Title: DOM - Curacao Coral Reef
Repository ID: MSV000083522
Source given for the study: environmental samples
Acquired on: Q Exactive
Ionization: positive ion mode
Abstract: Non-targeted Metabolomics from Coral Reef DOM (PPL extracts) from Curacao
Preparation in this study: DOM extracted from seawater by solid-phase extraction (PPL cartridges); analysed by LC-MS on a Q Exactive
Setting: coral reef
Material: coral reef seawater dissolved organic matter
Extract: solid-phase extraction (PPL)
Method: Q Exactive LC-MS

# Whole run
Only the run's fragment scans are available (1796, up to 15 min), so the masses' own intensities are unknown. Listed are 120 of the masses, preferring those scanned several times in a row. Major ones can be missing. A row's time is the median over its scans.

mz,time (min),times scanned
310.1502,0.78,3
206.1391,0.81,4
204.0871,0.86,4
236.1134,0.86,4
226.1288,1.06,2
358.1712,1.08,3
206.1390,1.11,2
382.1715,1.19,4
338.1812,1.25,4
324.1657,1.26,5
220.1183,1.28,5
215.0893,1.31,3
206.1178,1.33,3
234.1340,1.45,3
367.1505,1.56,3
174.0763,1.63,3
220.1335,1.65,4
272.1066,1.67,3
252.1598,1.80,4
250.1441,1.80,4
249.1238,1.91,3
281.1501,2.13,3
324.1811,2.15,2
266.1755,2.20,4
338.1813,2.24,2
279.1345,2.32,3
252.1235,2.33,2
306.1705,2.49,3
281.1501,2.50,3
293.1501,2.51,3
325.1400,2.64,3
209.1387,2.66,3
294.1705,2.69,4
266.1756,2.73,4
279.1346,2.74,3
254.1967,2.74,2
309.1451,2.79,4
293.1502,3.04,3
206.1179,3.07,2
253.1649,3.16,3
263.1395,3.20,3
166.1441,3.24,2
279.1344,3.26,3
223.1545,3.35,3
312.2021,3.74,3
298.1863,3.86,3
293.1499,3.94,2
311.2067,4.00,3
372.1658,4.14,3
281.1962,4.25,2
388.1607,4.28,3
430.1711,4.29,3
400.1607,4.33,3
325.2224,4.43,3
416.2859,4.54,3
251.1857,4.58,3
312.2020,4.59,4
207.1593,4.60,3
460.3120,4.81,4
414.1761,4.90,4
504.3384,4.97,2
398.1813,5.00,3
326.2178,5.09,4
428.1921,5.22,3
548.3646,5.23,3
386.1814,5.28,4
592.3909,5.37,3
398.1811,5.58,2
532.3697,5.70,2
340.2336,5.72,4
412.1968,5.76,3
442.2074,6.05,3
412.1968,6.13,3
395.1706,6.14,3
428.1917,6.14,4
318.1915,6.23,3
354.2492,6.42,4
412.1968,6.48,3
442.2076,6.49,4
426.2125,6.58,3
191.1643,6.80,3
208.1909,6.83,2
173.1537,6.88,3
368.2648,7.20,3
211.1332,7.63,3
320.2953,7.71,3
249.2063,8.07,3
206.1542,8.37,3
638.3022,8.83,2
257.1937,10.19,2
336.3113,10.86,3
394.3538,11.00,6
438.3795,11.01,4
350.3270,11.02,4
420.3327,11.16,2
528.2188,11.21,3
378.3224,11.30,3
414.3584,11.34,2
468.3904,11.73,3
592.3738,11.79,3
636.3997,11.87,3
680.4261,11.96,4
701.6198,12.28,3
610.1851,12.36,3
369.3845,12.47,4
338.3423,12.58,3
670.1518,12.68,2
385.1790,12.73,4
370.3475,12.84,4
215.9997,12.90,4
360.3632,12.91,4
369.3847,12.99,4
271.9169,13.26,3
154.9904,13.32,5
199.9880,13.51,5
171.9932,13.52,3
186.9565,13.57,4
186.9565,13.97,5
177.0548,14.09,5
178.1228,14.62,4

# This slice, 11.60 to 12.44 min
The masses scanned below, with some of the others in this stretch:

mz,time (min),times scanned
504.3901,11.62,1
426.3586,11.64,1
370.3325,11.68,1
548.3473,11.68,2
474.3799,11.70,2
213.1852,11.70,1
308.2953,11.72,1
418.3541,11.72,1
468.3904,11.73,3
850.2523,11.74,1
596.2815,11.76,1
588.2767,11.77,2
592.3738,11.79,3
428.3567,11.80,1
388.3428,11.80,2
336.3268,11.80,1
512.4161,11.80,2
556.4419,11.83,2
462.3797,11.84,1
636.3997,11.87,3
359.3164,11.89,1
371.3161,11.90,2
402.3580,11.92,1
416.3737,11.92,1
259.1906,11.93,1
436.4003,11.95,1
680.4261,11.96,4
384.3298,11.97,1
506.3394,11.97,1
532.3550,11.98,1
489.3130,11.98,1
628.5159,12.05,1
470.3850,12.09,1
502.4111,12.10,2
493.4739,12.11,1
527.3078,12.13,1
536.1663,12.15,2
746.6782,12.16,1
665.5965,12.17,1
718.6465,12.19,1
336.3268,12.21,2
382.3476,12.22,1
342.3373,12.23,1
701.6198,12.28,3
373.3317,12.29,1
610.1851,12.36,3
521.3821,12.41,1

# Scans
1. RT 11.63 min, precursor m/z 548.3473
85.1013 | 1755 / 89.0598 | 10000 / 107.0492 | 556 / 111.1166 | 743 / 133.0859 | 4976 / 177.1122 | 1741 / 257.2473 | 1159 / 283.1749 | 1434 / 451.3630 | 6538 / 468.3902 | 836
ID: Tentatively CCCCCCCCCCCCOCCOCCOCCOCCOCCOCCOS(=O)(=O)O or a related isomer (C24H50O10S, [M+NH4]+). Class: Organic sulfuric acids and derivatives.
Annotated peaks: m/z 451.3630 C24H51O7+ | m/z 283.1749 C12H27O7+ | m/z 257.2473 C16H33O2+ | m/z 177.1122 C8H17O4+ | m/z 133.0859 C6H13O3+ | m/z 111.1166 C8H15+ | m/z 107.0492 C7H7O+ | m/z 89.0598 C4H9O2+ | m/z 85.1013 C6H13+

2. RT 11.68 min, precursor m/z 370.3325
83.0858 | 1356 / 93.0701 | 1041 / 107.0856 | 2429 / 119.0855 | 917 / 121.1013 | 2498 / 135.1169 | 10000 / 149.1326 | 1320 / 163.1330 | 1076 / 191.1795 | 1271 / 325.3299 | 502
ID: Ion formula probably C22H44NO3+.
Annotated peaks: m/z 191.1795 C14H23+ | m/z 163.1330 C8H19O3+ | m/z 149.1326 C11H17+ | m/z 135.1169 C10H15+ | m/z 121.1013 C9H13+ | m/z 119.0855 C9H11+ | m/z 107.0856 C8H11+ | m/z 93.0701 C7H9+ | m/z 83.0858 C6H11+

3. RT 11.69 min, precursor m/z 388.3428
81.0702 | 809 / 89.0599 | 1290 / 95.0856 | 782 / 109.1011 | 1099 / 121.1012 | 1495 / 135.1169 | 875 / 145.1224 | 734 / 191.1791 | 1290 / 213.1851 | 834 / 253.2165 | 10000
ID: Ion formula probably C22H46NO4+.

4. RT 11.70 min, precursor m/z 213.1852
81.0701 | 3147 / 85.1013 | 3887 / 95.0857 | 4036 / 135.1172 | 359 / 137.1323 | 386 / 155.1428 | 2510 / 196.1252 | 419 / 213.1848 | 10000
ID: Composition C13H25O2+; not identified further.
Annotated peaks: m/z 213.1848 C13H25O2+ precursor | m/z 155.1428 C10H19O+ | m/z 137.1323 C10H17+ | m/z 135.1172 C10H15+ | m/z 95.0857 C7H11+ | m/z 85.1013 C6H13+ | m/z 81.0701 C6H9+

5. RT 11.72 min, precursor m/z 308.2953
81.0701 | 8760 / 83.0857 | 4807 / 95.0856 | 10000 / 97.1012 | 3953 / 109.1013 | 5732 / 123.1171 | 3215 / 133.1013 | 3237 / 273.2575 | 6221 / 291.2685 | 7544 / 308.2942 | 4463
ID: A weak lead: FA 20:2 amide, C20H37NO, [M+H]+.
Annotated peaks: m/z 308.2942 C20H38NO+ precursor | m/z 291.2685 C20H35O+ | m/z 273.2575 C20H33+ | m/z 133.1013 C10H13+ | m/z 123.1171 C9H15+ | m/z 109.1013 C8H13+ | m/z 97.1012 C7H13+ | m/z 95.0856 C7H11+ | m/z 83.0857 C6H11+ | m/z 81.0701 C6H9+

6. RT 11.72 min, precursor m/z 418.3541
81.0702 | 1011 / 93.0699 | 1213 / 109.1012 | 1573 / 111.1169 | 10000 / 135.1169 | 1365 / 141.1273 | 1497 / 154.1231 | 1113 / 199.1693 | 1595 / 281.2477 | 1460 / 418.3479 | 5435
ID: Fragments with one fitting formula: 154.1231 C9H16NO+, 141.1273 C9H17O+, 135.1169 C10H15+, 111.1169 C8H15+, 109.1012 C8H13+, 93.0699 C7H9+, 81.0702 C6H9+. Tentative formulas, best first: C23H48NO5+ 0.34.

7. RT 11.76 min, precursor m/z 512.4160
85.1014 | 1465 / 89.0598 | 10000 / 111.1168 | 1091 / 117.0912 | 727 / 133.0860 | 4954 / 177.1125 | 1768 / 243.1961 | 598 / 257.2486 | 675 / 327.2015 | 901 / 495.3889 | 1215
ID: Composition C26H58NO8+; not identified further. Class: Organooxygen compounds.
Annotated peaks: m/z 495.3889 C26H55O8+ | m/z 327.2015 C14H31O8+ | m/z 257.2486 C16H33O2+ | m/z 243.1961 C14H27O3+ | m/z 177.1125 C8H17O4+ | m/z 133.0860 C6H13O3+ | m/z 117.0912 C6H13O2+ | m/z 111.1168 C8H15+ | m/z 89.0598 C4H9O2+ | m/z 85.1014 C6H13+

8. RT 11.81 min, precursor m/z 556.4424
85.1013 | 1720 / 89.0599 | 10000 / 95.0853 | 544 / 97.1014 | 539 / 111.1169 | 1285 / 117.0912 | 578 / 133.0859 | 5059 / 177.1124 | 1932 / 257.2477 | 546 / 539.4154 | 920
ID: Composition C28H62NO9+; not identified further. Class: Organooxygen compounds.
Annotated peaks: m/z 539.4154 C28H59O9+ | m/z 257.2477 C16H33O2+ | m/z 177.1124 C8H17O4+ | m/z 133.0859 C6H13O3+ | m/z 117.0912 C6H13O2+ | m/z 111.1169 C8H15+ | m/z 97.1014 C7H13+ | m/z 95.0853 C7H11+ | m/z 89.0599 C4H9O2+ | m/z 85.1013 C6H13+

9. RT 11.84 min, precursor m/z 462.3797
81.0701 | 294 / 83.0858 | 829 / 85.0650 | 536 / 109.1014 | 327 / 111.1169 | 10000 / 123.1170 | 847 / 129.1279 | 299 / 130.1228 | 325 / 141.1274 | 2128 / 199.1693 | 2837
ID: Likely formula C25H48O6 ([M+NH4]+, ion C25H52NO6+).
Annotated peaks: m/z 199.1693 C12H23O2+ | m/z 141.1274 C9H17O+ | m/z 123.1170 C9H15+ | m/z 111.1169 C8H15+ | m/z 85.0650 C5H9O+ | m/z 83.0858 C6H11+

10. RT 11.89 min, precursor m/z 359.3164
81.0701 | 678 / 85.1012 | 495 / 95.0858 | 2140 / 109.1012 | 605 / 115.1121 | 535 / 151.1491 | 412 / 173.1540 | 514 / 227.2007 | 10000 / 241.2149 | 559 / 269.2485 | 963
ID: Likely formula C21H42O4 ([M+H]+, ion C21H43O4+).
Annotated peaks: m/z 269.2485 C17H33O2+ | m/z 227.2007 C14H27O2+ | m/z 173.1540 C10H21O2+ | m/z 151.1491 C11H19+ | m/z 115.1121 C7H15O+ | m/z 109.1012 C8H13+ | m/z 95.0858 C7H11+ | m/z 85.1012 C6H13+ | m/z 81.0701 C6H9+

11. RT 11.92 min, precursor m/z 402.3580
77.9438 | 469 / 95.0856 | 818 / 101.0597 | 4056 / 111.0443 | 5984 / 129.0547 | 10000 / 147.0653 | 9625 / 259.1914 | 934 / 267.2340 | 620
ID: Composition C23H48NO4+; not identified further. Class: Fatty Acyls.
Annotated peaks: m/z 259.1914 C14H27O4+ | m/z 147.0653 C6H11O4+ | m/z 129.0547 C6H9O3+ | m/z 111.0443 C6H7O2+ | m/z 101.0597 C5H9O2+ | m/z 95.0856 C7H11+

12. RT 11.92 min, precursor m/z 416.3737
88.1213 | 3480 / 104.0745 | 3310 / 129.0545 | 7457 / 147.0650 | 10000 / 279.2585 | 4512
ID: Composition C24H50NO4+; not identified further. Class: Fatty Acyls.
Structure candidates for C24H46O4 [M+NH4]+, most likely first: 6-octadecoxy-6-oxohexanoic acid, CCCCCCCCCCCCCCCCCCOC(=O)CCCCC(=O)O, p=0.08 | 1-O-decyl 6-O-(6-methylheptyl) hexanedioate, CCCCCCCCCCOC(=O)CCCCC(=O)OCCCCCC(C)C, p=0.04 | dinonyl hexanedioate, CCCCCCCCCOC(=O)CCCCC(=O)OCCCCCCCCC, p=0.03 | not listed, p=0.85
Annotated peaks: m/z 147.0650 C6H11O4+ | m/z 129.0545 C6H9O3+

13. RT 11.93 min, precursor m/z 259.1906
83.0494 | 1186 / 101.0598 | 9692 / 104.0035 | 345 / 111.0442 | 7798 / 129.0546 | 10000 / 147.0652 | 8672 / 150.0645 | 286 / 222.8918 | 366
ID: Composition C14H27O4+; not identified further. Class: Fatty Acyls.
Annotated peaks: m/z 147.0652 C6H11O4+ | m/z 129.0546 C6H9O3+ | m/z 111.0442 C6H7O2+ | m/z 101.0598 C5H9O2+ | m/z 83.0494 C5H7O+

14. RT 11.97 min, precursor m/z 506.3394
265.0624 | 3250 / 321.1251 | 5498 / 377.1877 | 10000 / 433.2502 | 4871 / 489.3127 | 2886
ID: [M+NH4]+ of C29H45O4P; best candidate, uncertain: bis(2,4-ditert-butylphenyl) methyl phosphate, COP(=O)(Oc1ccc(C(C)(C)C)cc1C(C)(C)C)Oc1ccc(C(C)(C)C)cc1C(C)(C)C.
Structure candidates for C29H45O4P [M+NH4]+, most likely first: bis(2,4-ditert-butylphenyl) methyl phosphate, COP(=O)(Oc1ccc(C(C)(C)C)cc1C(C)(C)C)Oc1ccc(C(C)(C)C)cc1C(C)(C)C, p=0.64 | not listed, p=0.36
Annotated peaks: m/z 489.3127 C29H46O4P+ | m/z 433.2502 C25H38O4P+ | m/z 377.1877 C21H30O4P+ | m/z 321.1251 C17H22O4P+ | m/z 265.0624 C13H14O4P+

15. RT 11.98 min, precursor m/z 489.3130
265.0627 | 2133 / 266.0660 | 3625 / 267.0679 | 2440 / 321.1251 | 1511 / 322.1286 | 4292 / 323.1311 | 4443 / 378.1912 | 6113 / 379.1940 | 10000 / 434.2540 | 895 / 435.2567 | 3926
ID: Comes out with scan 14, and together they fit one molecule, C29H45O4P, as [M+NH4]+ there and [M+H]+ here. So this ion is probably C29H46O4P+.

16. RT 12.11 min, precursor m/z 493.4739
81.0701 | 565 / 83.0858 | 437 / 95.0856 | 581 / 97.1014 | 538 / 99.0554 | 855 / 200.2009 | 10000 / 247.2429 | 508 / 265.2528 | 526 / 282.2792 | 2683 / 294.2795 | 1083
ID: Tentative formulas, best first: C31H61N2O2+ 0.61. Under C31H61N2O2+: assigned product ions: 294.2795 C19H36NO+, 282.2792 C18H36NO+, 265.2528 C18H33O+, 247.2429 C18H31+, 200.2009 C12H26NO+, 99.0554 C4H7N2O+, 97.1014 C7H13+, 95.0856 C7H11+, 83.0858 C6H11+, 81.0701 C6H9+.

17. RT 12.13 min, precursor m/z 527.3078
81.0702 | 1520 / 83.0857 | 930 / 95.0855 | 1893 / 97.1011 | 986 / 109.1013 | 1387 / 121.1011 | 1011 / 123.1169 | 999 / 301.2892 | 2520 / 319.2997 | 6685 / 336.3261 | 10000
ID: Fragments with one fitting formula: 123.1169 C9H15+, 121.1011 C9H13+, 109.1013 C8H13+, 97.1011 C7H13+, 95.0855 C7H11+, 83.0857 C6H11+, 81.0702 C6H9+. Tentative formulas, best first: C25H43N4O8+ 0.11.

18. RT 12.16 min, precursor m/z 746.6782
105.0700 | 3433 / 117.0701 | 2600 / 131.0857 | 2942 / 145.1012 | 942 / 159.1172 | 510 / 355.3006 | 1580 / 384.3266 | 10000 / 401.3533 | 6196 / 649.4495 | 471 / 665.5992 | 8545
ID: Fragments with one fitting formula: 159.1172 C12H15+, 145.1012 C11H13+, 131.0857 C10H11+, 117.0701 C9H9+, 105.0700 C8H9+. Tentative formulas, best first: C46H88N3O4+ 0.35.

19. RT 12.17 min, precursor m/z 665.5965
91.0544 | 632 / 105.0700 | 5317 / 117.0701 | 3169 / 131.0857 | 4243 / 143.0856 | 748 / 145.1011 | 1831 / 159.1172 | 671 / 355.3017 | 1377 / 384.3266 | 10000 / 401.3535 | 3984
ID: Ion formula probably C44H77N2O2+.
Structure candidates for C44H76N2O2 [M+H]+, most likely first: CCCCCCCCC=CCCCCCCCC(=O)NCc1cccc(CNC(=O)CCCCCCCC=CCCCCCCCC)c1, p=0.16 | CCCCCCCCC=CCCCCCCCC(=O)NCc1ccc(CNC(=O)CCCCCCCC=CCCCCCCCC)cc1, p=0.05 | not listed, p=0.79
Annotated peaks: m/z 401.3535 C26H45N2O+ | m/z 384.3266 C26H42NO+ | m/z 159.1172 C12H15+ | m/z 145.1011 C11H13+ | m/z 143.0856 C11H11+ | m/z 131.0857 C10H11+ | m/z 117.0701 C9H9+ | m/z 105.0700 C8H9+ | m/z 91.0544 C7H7+

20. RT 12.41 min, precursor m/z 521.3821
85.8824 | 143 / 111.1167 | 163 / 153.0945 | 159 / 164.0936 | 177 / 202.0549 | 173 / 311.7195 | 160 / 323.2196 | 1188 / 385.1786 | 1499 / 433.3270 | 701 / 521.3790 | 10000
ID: Composition C29H54NaO6+; not identified further. Another ion of the same compound would help confirm this.

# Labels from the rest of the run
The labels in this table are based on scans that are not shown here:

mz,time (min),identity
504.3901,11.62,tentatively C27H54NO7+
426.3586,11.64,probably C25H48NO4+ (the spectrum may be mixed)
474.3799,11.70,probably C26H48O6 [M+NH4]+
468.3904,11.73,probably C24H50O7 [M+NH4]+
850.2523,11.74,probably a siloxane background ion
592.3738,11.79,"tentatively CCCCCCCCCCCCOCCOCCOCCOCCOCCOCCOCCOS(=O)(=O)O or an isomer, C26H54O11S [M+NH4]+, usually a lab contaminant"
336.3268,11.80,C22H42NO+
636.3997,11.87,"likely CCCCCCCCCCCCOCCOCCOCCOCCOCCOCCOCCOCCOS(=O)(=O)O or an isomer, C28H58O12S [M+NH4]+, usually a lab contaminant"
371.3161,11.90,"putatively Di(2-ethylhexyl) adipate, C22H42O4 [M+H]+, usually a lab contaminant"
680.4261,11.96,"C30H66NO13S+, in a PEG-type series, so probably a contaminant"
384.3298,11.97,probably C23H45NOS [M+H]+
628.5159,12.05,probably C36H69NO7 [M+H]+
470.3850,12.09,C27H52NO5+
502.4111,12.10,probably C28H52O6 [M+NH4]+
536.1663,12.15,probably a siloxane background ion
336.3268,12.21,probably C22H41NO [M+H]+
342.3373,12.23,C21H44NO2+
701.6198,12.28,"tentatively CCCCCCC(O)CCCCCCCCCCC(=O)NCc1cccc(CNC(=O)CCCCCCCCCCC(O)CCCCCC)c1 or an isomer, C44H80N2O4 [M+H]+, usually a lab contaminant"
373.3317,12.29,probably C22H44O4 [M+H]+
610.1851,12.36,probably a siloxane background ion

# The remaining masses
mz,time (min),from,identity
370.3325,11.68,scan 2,tentatively C22H44NO3+
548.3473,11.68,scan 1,"tentatively CCCCCCCCCCCCOCCOCCOCCOCCOCCOCCOS(=O)(=O)O or an isomer, C24H50O10S [M+NH4]+, usually a lab contaminant"
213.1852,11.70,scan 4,C13H25O2+
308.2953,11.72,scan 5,"tentatively FA 20:2 amide, C20H37NO [M+H]+"
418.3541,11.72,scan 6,unknown
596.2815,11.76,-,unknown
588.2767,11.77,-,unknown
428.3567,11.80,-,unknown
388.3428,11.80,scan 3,tentatively C22H46NO4+
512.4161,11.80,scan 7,C26H58NO8+
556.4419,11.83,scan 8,C28H62NO9+
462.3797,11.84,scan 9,probably C25H48O6 [M+NH4]+
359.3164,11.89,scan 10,probably C21H42O4 [M+H]+
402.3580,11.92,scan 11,C23H48NO4+
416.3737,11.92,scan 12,C24H50NO4+
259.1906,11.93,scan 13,C14H27O4+
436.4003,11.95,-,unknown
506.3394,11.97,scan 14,"tentatively bis(2,4-ditert-butylphenyl) methyl phosphate, C29H45O4P [M+NH4]+, usually a lab contaminant"
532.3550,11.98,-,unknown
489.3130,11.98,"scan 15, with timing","probably [M+H]+ of the molecule that gives 506.3394 (tentatively bis(2,4-ditert-butylphenyl) methyl phosphate), usually a lab contaminant"
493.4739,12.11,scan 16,unknown
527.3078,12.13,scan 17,unknown
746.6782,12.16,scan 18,unknown
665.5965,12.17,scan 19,tentatively C44H77N2O2+
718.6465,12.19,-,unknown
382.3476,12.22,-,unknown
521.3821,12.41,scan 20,probably C29H54NaO6+

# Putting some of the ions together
- At 11.97 min, 2 masses probably come from one molecule, tentatively bis(2,4-ditert-butylphenyl) methyl phosphate (C29H45O4P), usually a lab contaminant: 506.3394 [M+NH4]+ and 489.3130 [M+H]+.